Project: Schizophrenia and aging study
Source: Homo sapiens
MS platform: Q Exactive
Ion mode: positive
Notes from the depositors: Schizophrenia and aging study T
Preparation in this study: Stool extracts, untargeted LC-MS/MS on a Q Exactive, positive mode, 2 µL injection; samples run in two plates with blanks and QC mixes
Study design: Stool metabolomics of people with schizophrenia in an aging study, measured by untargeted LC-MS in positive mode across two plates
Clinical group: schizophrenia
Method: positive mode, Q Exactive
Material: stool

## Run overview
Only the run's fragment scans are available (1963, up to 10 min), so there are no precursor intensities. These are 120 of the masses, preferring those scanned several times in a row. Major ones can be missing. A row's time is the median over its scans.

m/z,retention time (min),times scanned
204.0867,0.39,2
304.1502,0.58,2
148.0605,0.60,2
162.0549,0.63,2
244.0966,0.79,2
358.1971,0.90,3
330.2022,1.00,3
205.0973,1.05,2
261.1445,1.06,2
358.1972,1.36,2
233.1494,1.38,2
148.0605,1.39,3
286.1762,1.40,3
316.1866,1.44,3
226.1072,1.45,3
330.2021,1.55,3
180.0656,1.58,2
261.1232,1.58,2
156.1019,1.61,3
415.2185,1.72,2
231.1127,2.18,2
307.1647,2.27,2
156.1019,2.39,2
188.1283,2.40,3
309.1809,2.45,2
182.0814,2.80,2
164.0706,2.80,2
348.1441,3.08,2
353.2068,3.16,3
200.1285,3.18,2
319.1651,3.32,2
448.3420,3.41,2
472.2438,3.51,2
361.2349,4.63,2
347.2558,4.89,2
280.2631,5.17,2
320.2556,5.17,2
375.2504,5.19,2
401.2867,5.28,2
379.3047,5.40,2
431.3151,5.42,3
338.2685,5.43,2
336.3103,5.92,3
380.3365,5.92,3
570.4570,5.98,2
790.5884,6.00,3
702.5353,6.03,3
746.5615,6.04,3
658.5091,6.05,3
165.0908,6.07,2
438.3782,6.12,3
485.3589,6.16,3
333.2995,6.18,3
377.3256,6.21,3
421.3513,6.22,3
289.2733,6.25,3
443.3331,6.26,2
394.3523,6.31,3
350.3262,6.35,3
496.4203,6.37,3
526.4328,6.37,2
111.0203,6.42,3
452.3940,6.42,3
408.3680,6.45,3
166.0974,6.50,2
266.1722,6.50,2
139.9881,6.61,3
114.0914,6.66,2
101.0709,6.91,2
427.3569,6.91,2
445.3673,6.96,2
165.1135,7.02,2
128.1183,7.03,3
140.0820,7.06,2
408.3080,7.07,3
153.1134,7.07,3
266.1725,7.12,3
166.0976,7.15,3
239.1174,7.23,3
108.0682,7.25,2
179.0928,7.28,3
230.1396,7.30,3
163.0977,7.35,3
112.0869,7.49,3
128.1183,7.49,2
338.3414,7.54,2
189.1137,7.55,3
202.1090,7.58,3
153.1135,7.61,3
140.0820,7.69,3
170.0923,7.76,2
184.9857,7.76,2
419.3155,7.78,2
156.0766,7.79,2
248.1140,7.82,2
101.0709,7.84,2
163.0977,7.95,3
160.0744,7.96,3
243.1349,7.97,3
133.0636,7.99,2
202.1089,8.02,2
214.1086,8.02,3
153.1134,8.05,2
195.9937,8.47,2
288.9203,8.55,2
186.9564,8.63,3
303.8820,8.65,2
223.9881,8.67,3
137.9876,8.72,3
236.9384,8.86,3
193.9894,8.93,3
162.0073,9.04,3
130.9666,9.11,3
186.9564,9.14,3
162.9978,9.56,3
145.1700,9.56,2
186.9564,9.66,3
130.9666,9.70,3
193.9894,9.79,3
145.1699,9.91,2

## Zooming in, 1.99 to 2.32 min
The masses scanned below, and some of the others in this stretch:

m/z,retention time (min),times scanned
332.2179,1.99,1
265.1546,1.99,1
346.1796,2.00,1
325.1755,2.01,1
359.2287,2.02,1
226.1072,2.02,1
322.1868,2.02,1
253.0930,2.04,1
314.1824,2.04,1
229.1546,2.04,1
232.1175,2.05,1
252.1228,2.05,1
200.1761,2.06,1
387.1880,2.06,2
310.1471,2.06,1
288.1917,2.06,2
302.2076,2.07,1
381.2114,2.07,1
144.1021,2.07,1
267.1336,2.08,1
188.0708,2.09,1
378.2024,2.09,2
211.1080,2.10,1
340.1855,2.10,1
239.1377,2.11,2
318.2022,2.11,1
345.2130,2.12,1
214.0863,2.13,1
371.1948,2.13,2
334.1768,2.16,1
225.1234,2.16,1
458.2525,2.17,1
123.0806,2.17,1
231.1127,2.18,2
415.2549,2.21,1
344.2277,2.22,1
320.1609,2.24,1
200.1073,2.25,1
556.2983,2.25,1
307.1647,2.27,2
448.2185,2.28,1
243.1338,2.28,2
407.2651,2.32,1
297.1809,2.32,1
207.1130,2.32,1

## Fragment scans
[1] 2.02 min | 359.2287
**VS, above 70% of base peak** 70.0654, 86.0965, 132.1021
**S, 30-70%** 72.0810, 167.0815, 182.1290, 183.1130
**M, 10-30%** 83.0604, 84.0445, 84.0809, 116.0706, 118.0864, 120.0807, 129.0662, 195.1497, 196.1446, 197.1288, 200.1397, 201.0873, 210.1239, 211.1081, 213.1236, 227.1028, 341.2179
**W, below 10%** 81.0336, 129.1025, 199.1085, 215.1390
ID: [M+H]+ of C16H30N4O5; a weak lead is Gln-Val-Leu, CC(C)CC(NC(=O)C(NC(=O)C(N)CCC(N)=O)C(C)C)C(=O)O or something close to it.
Peaks: 70.0654 C4H8N+ | 72.0810 C4H10N+ | 81.0336 C5H5O+ | 83.0604 C4H7N2+ | 84.0445 C4H6NO+ | 84.0809 C5H10N+ | 86.0965 C5H12N+ | 116.0706 C5H10NO2+ | 118.0864 C5H12NO2+ | 120.0807 C8H10N+ | 129.0662 C5H9N2O2+ | 129.1025 C6H13N2O+ | 132.1021 C6H14NO2+ | 167.0815 C8H11N2O2+ | 182.1290 C9H16N3O+ | 183.1130 C9H15N2O2+ | 195.1497 C11H19N2O+ | 196.1446 C10H18N3O+ | 197.1288 C10H17N2O2+ | 199.1085 C9H15N2O3+ | 200.1397 C9H18N3O2+ | 201.0873 C8H13N2O4+ | 210.1239 C10H16N3O2+ | 211.1081 C10H15N2O3+ | 213.1236 C10H17N2O3+ | 215.1390 C10H19N2O3+ | 227.1028 C10H15N2O4+ | 341.2179 C16H29N4O4+ (loss of H2O)
Candidates for C16H30N4O5 [M+H]+, with the chance of each: Gln-Val-Leu, CC(C)CC(NC(=O)C(NC(=O)C(N)CCC(N)=O)C(C)C)C(=O)O (0.33) | Gln-Val-Ile, CCC(C)C(NC(=O)C(NC(=O)C(N)CCC(N)=O)C(C)C)C(=O)O (0.12) | not listed (0.55)

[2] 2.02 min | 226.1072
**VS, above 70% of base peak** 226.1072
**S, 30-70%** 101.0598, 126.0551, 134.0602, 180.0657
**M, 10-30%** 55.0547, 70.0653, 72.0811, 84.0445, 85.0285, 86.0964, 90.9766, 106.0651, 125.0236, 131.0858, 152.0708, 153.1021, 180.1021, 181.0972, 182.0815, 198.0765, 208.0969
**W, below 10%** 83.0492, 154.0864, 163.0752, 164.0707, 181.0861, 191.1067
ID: Ion C11H16NO4+, likely [M+H]+ of C11H15NO4; structure open.
Peaks: 55.0547 C4H7+ | 70.0653 C4H8N+ | 72.0811 C4H10N+ | 83.0492 C5H7O+ | 84.0445 C4H6NO+ | 85.0285 C4H5O2+ | 86.0964 C5H12N+ | 101.0598 C5H9O2+ | 106.0651 C7H8N+ | 125.0236 C6H5O3+ | 126.0551 C6H8NO2+ | 131.0858 C10H11+ (loss of CH5NO4) | 134.0602 C8H8NO+ (loss of C3H8O3) | 152.0708 C8H10NO2+ (loss of C3H6O2) | 154.0864 C8H12NO2+ (loss of C3H4O2) | 163.0752 C10H11O2+ (loss of CH5NO2) | 164.0707 C9H10NO2+ (loss of C2H6O2) | 180.0657 C9H10NO3+ (loss of C2H6O) | 180.1021 C10H14NO2+ (loss of CH2O2) | 181.0861 C10H13O3+ (loss of CH3NO) | 182.0815 C9H12NO3+ (loss of C2H4O) | 198.0765 C9H12NO4+ (loss of C2H4) | 208.0969 C11H14NO3+ (loss of H2O) | 226.1072 precursor

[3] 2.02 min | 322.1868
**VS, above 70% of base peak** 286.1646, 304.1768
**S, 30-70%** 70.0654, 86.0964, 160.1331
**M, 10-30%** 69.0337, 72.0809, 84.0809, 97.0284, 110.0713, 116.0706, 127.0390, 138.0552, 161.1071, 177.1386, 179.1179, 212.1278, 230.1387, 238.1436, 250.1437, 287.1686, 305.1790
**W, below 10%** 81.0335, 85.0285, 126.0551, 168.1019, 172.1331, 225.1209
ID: Precursor loses H2O to 304.1768, C6H10O5 to 160.1331. Fragments with one fitting formula: 172.1331 C9H18NO2+, 161.1071 C10H13N2+, 160.1331 C8H18NO2+, 116.0706 C5H10NO2+, 110.0713 C5H8N3+, 97.0284 C5H5O2+, 86.0964 C5H12N+, 85.0285 C4H5O2+, 84.0809 C5H10N+, 81.0335 C5H5O+, 72.0809 C4H10N+, 70.0654 C4H8N+, 69.0337 C4H5O+.

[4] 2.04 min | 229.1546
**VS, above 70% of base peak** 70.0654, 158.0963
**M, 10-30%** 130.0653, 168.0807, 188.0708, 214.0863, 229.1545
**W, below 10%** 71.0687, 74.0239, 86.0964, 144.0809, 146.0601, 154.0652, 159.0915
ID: Ion formula C11H21N2O3+; adduct and structure open. A better scan would help confirm this.
Peaks: 70.0654 C4H8N+ | 74.0239 C2H4NO2+ | 86.0964 C5H12N+ | 130.0653 C9H8N+ | 144.0809 C10H10N+ | 158.0963 C11H12N+ | 159.0915 C10H11N2+ | 229.1545 precursor

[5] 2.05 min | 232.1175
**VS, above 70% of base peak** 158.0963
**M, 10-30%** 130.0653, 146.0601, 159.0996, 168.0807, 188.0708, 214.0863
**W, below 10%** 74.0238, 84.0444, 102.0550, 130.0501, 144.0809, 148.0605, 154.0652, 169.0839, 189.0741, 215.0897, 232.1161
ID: Ion formula C10H18NO5+; adduct and structure open. A better scan would help confirm this. Much of the strong signal is not assigned to this ion.

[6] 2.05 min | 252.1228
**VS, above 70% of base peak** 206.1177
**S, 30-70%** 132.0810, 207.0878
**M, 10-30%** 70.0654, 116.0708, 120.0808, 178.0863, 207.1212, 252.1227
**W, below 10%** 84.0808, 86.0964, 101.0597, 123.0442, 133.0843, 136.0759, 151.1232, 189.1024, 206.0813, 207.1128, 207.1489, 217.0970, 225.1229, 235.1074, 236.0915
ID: Ion C13H18NO4+, likely [M+H]+ of C13H17NO4; structure open. Class: Carboxylic acids and derivatives.
Peaks: 70.0654 C4H8N+ | 84.0808 C5H10N+ | 86.0964 C5H12N+ | 101.0597 C5H9O2+ | 116.0708 C5H10NO2+ | 120.0808 C8H10N+ | 123.0442 C7H7O2+ | 132.0810 C9H10N+ | 136.0759 C8H10NO+ | 178.0863 C10H12NO2+ (loss of C3H6O2) | 206.0813 C11H12NO3+ (loss of C2H6O) | 206.1177 C12H16NO2+ (loss of CH2O2) | 236.0915 C12H14NO4+ (loss of CH4) | 252.1227 precursor

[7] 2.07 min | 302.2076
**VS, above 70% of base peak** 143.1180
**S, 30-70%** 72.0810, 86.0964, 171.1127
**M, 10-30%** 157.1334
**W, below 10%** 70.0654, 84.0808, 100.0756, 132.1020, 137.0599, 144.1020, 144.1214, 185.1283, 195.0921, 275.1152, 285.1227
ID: Ion C14H28N3O4+, likely [M+H]+ of C14H27N3O4; structure open.
Peaks: 70.0654 C4H8N+ | 72.0810 C4H10N+ | 84.0808 C5H10N+ | 86.0964 C5H12N+ | 100.0756 C5H10NO+ | 132.1020 C6H14NO2+ | 137.0599 C8H9O2+ | 143.1180 C7H15N2O+ | 144.1020 C7H14NO2+ | 157.1334 C8H17N2O+ | 171.1127 C8H15N2O2+ | 185.1283 C9H17N2O2+
Candidates for C14H27N3O4 [M+H]+, with the chance of each: Ala-Val-Ile, CCC(C)C(NC(=O)C(NC(=O)C(C)N)C(C)C)C(=O)O (0.17) | Ala-Val-Leu, CC(C)CC(NC(=O)C(NC(=O)C(C)N)C(C)C)C(=O)O (0.12) | not listed (0.71)

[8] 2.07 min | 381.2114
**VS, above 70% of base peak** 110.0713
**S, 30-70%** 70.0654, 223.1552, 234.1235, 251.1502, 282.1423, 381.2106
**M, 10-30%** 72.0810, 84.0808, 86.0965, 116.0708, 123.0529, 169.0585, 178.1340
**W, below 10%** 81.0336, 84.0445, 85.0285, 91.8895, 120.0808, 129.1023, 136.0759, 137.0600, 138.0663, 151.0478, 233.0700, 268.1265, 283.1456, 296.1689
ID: Comes out with scan 1, and together they fit one molecule, C16H30N4O5, as [M+H]+ there and [M+Na]+ here. So this ion is probably C16H30N4NaO5+.
Peaks: 70.0654 C4H8N+ | 72.0810 C4H10N+ | 81.0336 C5H5O+ | 84.0445 C4H6NO+ | 84.0808 C5H10N+ | 85.0285 C4H5O2+ | 86.0965 C5H12N+ | 110.0713 C5H8N3+ | 116.0708 C5H10NO2+ | 120.0808 C8H10N+ | 123.0529 C4H8N2NaO+ | 129.1023 C6H13N2O+ | 136.0759 C8H10NO+ | 137.0600 C8H9O2+ | 138.0663 C6H8N3O+ | 151.0478 C5H8N2NaO2+ | 169.0585 C5H10N2NaO3+ | 178.1340 C10H16N3+ | 223.1552 C11H19N4O+ | 251.1502 C12H19N4O2+ | 268.1265 C10H19N3NaO4+ | 282.1423 C11H21N3NaO4+ (loss of C5H9NO) | 381.2106 precursor
Candidates for C16H30N4O5 [M+Na]+, with the chance of each: Ile-Gln-Val, CCC(C)C(N)C(=O)NC(CCC(N)=O)C(=O)NC(C(=O)O)C(C)C (0.14) | Leu-Gln-Val, CC(C)CC(N)C(=O)NC(CCC(N)=O)C(=O)NC(C(=O)O)C(C)C (0.03) | not listed (0.83)

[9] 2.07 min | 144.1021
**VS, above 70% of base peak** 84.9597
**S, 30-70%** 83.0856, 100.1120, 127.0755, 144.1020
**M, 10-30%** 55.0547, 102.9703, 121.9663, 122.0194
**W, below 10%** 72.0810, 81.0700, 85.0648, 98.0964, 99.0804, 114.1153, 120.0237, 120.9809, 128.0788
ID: Ion formula probably C7H14NO2+.
Peaks: 55.0547 C4H7+ (loss of C3H7NO2) | 72.0810 C4H10N+ (loss of C3H4O2) | 81.0700 C6H9+ (loss of CH5NO2) | 83.0856 C6H11+ (loss of CH3NO2) | 85.0648 C5H9O+ (loss of C2H5NO) | 98.0964 C6H12N+ (loss of CH2O2) | 99.0804 C6H11O+ (loss of CH3NO) | 100.1120 C6H14N+ (loss of CO2) | 127.0755 C7H11O2+ (loss of NH3) | 144.1020 precursor

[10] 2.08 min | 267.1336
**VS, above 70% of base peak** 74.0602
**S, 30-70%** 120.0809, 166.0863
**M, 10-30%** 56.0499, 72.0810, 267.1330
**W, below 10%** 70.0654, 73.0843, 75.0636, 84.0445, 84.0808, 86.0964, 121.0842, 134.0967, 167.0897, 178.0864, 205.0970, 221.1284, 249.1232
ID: [M+H]+ of C13H18N2O4. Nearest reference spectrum H-Thr-Phe-OH, CC(O)C(N)C(=O)NC(Cc1ccccc1)C(=O)O; the fit is partial, so an isomer is as likely.
Peaks: 56.0499 C3H6N+ | 70.0654 C4H8N+ | 72.0810 C4H10N+ | 74.0602 C3H8NO+ | 84.0445 C4H6NO+ | 84.0808 C5H10N+ | 86.0964 C5H12N+ | 120.0809 C8H10N+ | 134.0967 C9H12N+ | 166.0863 C9H12NO2+ | 221.1284 C12H17N2O2+ (loss of CH2O2) | 249.1232 C13H17N2O3+ (loss of H2O) | 267.1330 precursor

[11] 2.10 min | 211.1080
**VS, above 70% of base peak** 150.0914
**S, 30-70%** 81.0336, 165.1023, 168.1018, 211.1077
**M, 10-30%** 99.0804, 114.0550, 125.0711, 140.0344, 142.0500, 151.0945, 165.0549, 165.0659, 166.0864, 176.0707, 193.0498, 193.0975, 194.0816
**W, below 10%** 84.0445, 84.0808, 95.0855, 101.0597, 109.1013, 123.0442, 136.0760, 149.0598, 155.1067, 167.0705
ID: Ion formula C10H15N2O3+; adduct and structure open.
Peaks: 81.0336 C5H5O+ | 84.0445 C4H6NO+ | 84.0808 C5H10N+ | 95.0855 C7H11+ | 99.0804 C6H11O+ | 101.0597 C5H9O2+ | 109.1013 C8H13+ | 114.0550 C5H8NO2+ (loss of C5H7NO) | 123.0442 C7H7O2+ (loss of C3H8N2O) | 125.0711 C6H9N2O+ (loss of C4H6O2) | 136.0760 C8H10NO+ (loss of C2H5NO2) | 140.0344 C6H6NO3+ (loss of C4H9N) | 142.0500 C6H8NO3+ (loss of C4H7N) | 149.0598 C9H9O2+ (loss of CH6N2O) | 150.0914 C9H12NO+ (loss of CH3NO2) | 155.1067 C9H15O2+ (loss of CN2O) | 165.0549 C9H9O3+ (loss of CH6N2) | 165.0659 C8H9N2O2+ (loss of C2H6O) | 165.1023 C9H13N2O+ (loss of CH2O2) | 166.0864 C9H12NO2+ (loss of CH3NO) | 167.0705 C9H11O3+ (loss of CH4N2) | 168.1018 C9H14NO2+ (loss of HNCO) | 176.0707 C10H10NO2+ (loss of H2O + NH3) | 193.0975 C10H13N2O2+ (loss of H2O) | 194.0816 C10H12NO3+ (loss of NH3) | 211.1077 precursor

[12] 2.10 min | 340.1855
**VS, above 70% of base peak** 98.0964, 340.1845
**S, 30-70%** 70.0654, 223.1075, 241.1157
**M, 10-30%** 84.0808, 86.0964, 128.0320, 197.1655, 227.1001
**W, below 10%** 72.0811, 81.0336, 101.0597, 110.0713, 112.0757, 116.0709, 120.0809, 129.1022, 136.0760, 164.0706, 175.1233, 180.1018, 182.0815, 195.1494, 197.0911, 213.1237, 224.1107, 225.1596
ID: Ion C14H27N3NaO5+, likely [M+Na]+ of C14H27N3O5; structure open. Class: Carboxylic acids and derivatives. This ion alone may not settle the call.
Peaks: 70.0654 C4H8N+ | 72.0811 C4H10N+ | 81.0336 C5H5O+ | 84.0808 C5H10N+ | 86.0964 C5H12N+ | 98.0964 C6H12N+ | 101.0597 C5H9O2+ | 110.0713 C5H8N3+ | 112.0757 C6H10NO+ | 116.0709 C5H10NO2+ | 120.0809 C8H10N+ | 128.0320 C3H7NNaO3+ | 129.1022 C6H13N2O+ | 136.0760 C8H10NO+ | 164.0706 C9H10NO2+ | 175.1233 C11H15N2+ | 180.1018 C10H14NO2+ | 182.0815 C9H12NO3+ | 195.1494 C11H19N2O+ | 197.1655 C11H21N2O+ | 213.1237 C10H17N2O3+ | 223.1075 C11H15N2O3+ | 225.1596 C12H21N2O2+ | 227.1001 C8H16N2NaO4+ | 241.1157 C9H18N2NaO4+ (loss of C5H9NO) | 340.1845 precursor

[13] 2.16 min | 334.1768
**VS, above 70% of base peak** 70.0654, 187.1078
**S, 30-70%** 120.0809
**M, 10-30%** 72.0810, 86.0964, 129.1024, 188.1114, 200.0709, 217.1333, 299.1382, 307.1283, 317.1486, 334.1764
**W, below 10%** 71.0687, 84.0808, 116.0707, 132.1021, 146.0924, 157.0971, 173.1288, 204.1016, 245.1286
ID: Likely Phe-Pro-Ala, CC(NC(=O)C1CCCN1C(=O)C(N)Cc1ccccc1)C(=O)O or a close isomer (C17H23N3O4, [M+H]+).
Peaks: 70.0654 C4H8N+ | 72.0810 C4H10N+ | 84.0808 C5H10N+ | 86.0964 C5H12N+ | 116.0707 C5H10NO2+ | 120.0809 C8H10N+ | 129.1024 C6H13N2O+ | 132.1021 C6H14NO2+ | 146.0924 C5H12N3O2+ | 157.0971 C7H13N2O2+ | 173.1288 C8H17N2O2+ | 187.1078 C8H15N2O3+ | 200.0709 C12H10NO2+ | 204.1016 C12H14NO2+ | 217.1333 C13H17N2O+ | 245.1286 C14H17N2O2+ (loss of C3H7NO2) | 299.1382 C17H19N2O3+ (loss of H2O + NH3) | 317.1486 C17H21N2O4+ (loss of NH3) | 334.1764 precursor

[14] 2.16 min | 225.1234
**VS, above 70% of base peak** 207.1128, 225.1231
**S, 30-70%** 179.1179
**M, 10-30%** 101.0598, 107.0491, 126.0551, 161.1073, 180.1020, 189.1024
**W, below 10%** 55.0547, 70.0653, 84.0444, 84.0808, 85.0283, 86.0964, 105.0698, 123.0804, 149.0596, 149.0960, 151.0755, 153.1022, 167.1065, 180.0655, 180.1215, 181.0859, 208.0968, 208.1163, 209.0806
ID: Ion C11H17N2O3+, likely [M+H]+ of C11H16N2O3; structure open.
Peaks: 55.0547 C4H7+ | 70.0653 C4H8N+ | 84.0444 C4H6NO+ | 84.0808 C5H10N+ | 85.0283 C4H5O2+ | 86.0964 C5H12N+ | 101.0598 C5H9O2+ | 105.0698 C8H9+ | 107.0491 C7H7O+ | 123.0804 C8H11O+ | 126.0551 C6H8NO2+ (loss of C5H9NO) | 149.0596 C9H9O2+ (loss of C2H8N2O) | 149.0960 C10H13O+ (loss of CH4N2O2) | 151.0755 C9H11O2+ (loss of C2H6N2O) | 153.1022 C8H13N2O+ (loss of C3H4O2) | 161.1073 C10H13N2+ (loss of CH2O2 + H2O) | 167.1065 C10H15O2+ (loss of CH2N2O) | 179.1179 C10H15N2O+ (loss of CH2O2) | 180.0655 C9H10NO3+ (loss of C2H7N) | 180.1020 C10H14NO2+ (loss of CH3NO) | 181.0859 C10H13O3+ (loss of CH4N2) | 189.1024 C11H13N2O+ (loss of 2 H2O) | 207.1128 C11H15N2O2+ (loss of H2O) | 208.0968 C11H14NO3+ (loss of NH3) | 225.1231 precursor

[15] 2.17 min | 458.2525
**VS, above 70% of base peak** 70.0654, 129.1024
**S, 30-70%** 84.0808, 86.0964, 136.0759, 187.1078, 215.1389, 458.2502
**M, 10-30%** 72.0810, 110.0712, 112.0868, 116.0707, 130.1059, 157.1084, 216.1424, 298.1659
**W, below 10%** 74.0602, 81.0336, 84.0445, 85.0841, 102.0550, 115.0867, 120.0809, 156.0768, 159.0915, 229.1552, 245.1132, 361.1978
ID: Fragments with one fitting formula: 159.0915 C10H11N2+, 157.1084 C6H13N4O+, 156.0768 C6H10N3O2+, 136.0759 C8H10NO+, 129.1024 C6H13N2O+, 120.0809 C8H10N+, 116.0707 C5H10NO2+, 115.0867 C5H11N2O+, 112.0868 C5H10N3+, 110.0712 C5H8N3+, 102.0550 C4H8NO2+, 86.0964 C5H12N+, 84.0808 C5H10N+, 84.0445 C4H6NO+, 81.0336 C5H5O+, 74.0602 C3H8NO+, 72.0810 C4H10N+, 70.0654 C4H8N+.

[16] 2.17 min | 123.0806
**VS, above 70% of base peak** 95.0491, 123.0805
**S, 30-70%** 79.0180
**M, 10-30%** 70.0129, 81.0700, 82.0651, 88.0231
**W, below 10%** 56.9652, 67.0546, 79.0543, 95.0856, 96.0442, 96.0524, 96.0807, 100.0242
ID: Ion C8H11O+, likely [M+H]+ of C8H10O; structure open.
Peaks: 67.0546 C5H7+ (loss of C3H4O) | 79.0180 C5H3O+ (loss of C3H8) | 79.0543 C6H7+ (loss of C2H4O) | 81.0700 C6H9+ (loss of C2H2O) | 95.0491 C6H7O+ (loss of C2H4) | 95.0856 C7H11+ (loss of CO) | 123.0805 precursor

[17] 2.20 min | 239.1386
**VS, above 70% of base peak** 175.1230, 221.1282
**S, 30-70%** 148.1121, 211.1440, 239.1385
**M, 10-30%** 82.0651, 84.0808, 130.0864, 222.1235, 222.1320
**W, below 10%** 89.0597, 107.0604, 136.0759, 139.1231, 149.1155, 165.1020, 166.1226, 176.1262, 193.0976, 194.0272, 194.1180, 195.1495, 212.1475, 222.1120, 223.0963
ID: Ion C12H19N2O3+, likely [M+H]+ of C12H18N2O3; structure open.
Peaks: 82.0651 C5H8N+ | 84.0808 C5H10N+ | 107.0604 C6H7N2+ | 130.0864 C6H12NO2+ | 136.0759 C8H10NO+ | 139.1231 C8H15N2+ | 148.1121 C10H14N+ (loss of C2H5NO3) | 165.1020 C9H13N2O+ (loss of C3H6O2) | 166.1226 C10H16NO+ (loss of C2H3NO2) | 175.1230 C11H15N2+ (loss of CH2O2 + H2O) | 193.0976 C10H13N2O2+ (loss of C2H6O) | 194.1180 C11H16NO2+ (loss of CH3NO) | 195.1495 C11H19N2O+ (loss of CO2) | 211.1440 C11H19N2O2+ (loss of CO) | 221.1282 C12H17N2O2+ (loss of H2O) | 222.1120 C12H16NO3+ (loss of NH3) | 239.1385 precursor

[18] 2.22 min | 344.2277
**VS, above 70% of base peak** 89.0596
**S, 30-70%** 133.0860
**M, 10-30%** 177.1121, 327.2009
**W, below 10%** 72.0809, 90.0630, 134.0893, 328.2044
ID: heptaethylene glycol, OCCOCCOCCOCCOCCOCCOCCO; C14H30O8, [M+NH4]+. No standard was run. Class: Organooxygen compounds.
Peaks: 89.0596 C4H9O2+ | 133.0860 C6H13O3+ | 177.1121 C8H17O4+ | 327.2009 C14H31O8+ (loss of NH3)
Candidates for C14H30O8 [M+NH4]+, with the chance of each: heptaethylene glycol, OCCOCCOCCOCCOCCOCCOCCO (0.96) | not listed (0.04)

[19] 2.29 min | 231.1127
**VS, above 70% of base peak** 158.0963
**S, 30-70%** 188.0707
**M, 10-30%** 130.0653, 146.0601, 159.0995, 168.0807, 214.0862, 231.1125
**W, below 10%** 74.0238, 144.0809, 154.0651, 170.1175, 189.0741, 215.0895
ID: Neutral formula C13H14N2O2 ([M+H]+); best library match Tetrahydroharman-3-carboxylic acid, SMILES CC1NC(C(=O)O)Cc2c1[nH]c1ccccc21. Regioisomers cannot be ruled out by MS2.
Peaks: 74.0238 C2H4NO2+ | 130.0653 C9H8N+ indolylmethyl (quinolinium) | 144.0809 C10H10N+ (loss of C3H5NO2) | 146.0601 C9H8NO+ (loss of C4H7NO) | 154.0651 C11H8N+ (loss of C2H7NO2) | 158.0963 C11H12N+ (loss of C2H3NO2) | 168.0807 C12H10N+ (loss of CH5NO2) | 188.0707 C11H10NO2+ (loss of C2H5N) | 214.0862 C13H12NO2+ (loss of NH3) | 231.1125 precursor

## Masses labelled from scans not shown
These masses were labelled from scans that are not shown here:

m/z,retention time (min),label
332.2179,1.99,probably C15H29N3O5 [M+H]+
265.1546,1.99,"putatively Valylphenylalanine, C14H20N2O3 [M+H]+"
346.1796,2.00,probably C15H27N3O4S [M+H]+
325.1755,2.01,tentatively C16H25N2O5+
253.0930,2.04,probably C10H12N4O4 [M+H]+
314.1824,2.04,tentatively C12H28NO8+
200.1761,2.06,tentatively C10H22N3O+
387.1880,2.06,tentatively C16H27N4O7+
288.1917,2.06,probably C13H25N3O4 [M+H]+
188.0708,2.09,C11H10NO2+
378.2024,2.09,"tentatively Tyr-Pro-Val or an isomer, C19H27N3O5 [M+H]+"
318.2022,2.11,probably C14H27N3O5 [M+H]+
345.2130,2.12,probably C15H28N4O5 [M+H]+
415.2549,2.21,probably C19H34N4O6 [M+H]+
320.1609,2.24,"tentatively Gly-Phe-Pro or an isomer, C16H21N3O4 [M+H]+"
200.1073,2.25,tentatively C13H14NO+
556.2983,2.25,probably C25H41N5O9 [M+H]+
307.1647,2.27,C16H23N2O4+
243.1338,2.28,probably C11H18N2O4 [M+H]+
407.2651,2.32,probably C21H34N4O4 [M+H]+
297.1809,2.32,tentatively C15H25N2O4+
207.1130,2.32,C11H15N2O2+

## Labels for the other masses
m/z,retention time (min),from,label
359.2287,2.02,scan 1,"tentatively Gln-Val-Leu or an isomer, C16H30N4O5 [M+H]+"
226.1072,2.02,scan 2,probably C11H15NO4 [M+H]+
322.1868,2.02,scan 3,unlabelled
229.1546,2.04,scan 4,probably C11H21N2O3+
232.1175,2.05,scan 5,probably C10H18NO5+ (the spectrum may be mixed)
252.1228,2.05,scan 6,probably C13H17NO4 [M+H]+
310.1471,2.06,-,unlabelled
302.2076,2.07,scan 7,probably C14H27N3O4 [M+H]+
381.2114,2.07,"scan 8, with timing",probably [M+Na]+ of the molecule that gives 359.2287 (tentatively Gln-Val-Leu or an isomer)
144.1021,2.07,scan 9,tentatively C7H14NO2+
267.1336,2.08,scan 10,"tentatively H-Thr-Phe-OH or an isomer, C13H18N2O4 [M+H]+"
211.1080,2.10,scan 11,C10H15N2O3+
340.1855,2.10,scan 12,probably C14H27N3O5 [M+Na]+
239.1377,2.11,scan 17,probably C12H18N2O3 [M+H]+
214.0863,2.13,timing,probably [M+H-NH3]+ of the molecule that gives 231.1127 (putatively Tetrahydroharman-3-carboxylic acid)
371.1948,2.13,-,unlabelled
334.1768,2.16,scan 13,"likely Phe-Pro-Ala or an isomer, C17H23N3O4 [M+H]+"
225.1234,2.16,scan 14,probably C11H16N2O3 [M+H]+
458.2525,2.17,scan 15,unlabelled
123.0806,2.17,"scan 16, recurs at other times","probably C8H10O [M+H]+ (perhaps background, or a peak's tail)"
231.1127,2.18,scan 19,"putatively Tetrahydroharman-3-carboxylic acid, C13H14N2O2 [M+H]+"
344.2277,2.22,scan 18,"heptaethylene glycol, C14H30O8 [M+NH4]+, usually a lab contaminant"
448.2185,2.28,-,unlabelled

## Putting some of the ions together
- At 2.02 min, 2 masses probably come from one molecule, tentatively Gln-Val-Leu or an isomer (C16H30N4O5): 359.2287 [M+H]+ and 381.2114 [M+Na]+.
- At 2.18 min, 2 masses probably come from one molecule, putatively Tetrahydroharman-3-carboxylic acid (C13H14N2O2): 231.1127 [M+H]+ and 214.0863 [M+H-NH3]+.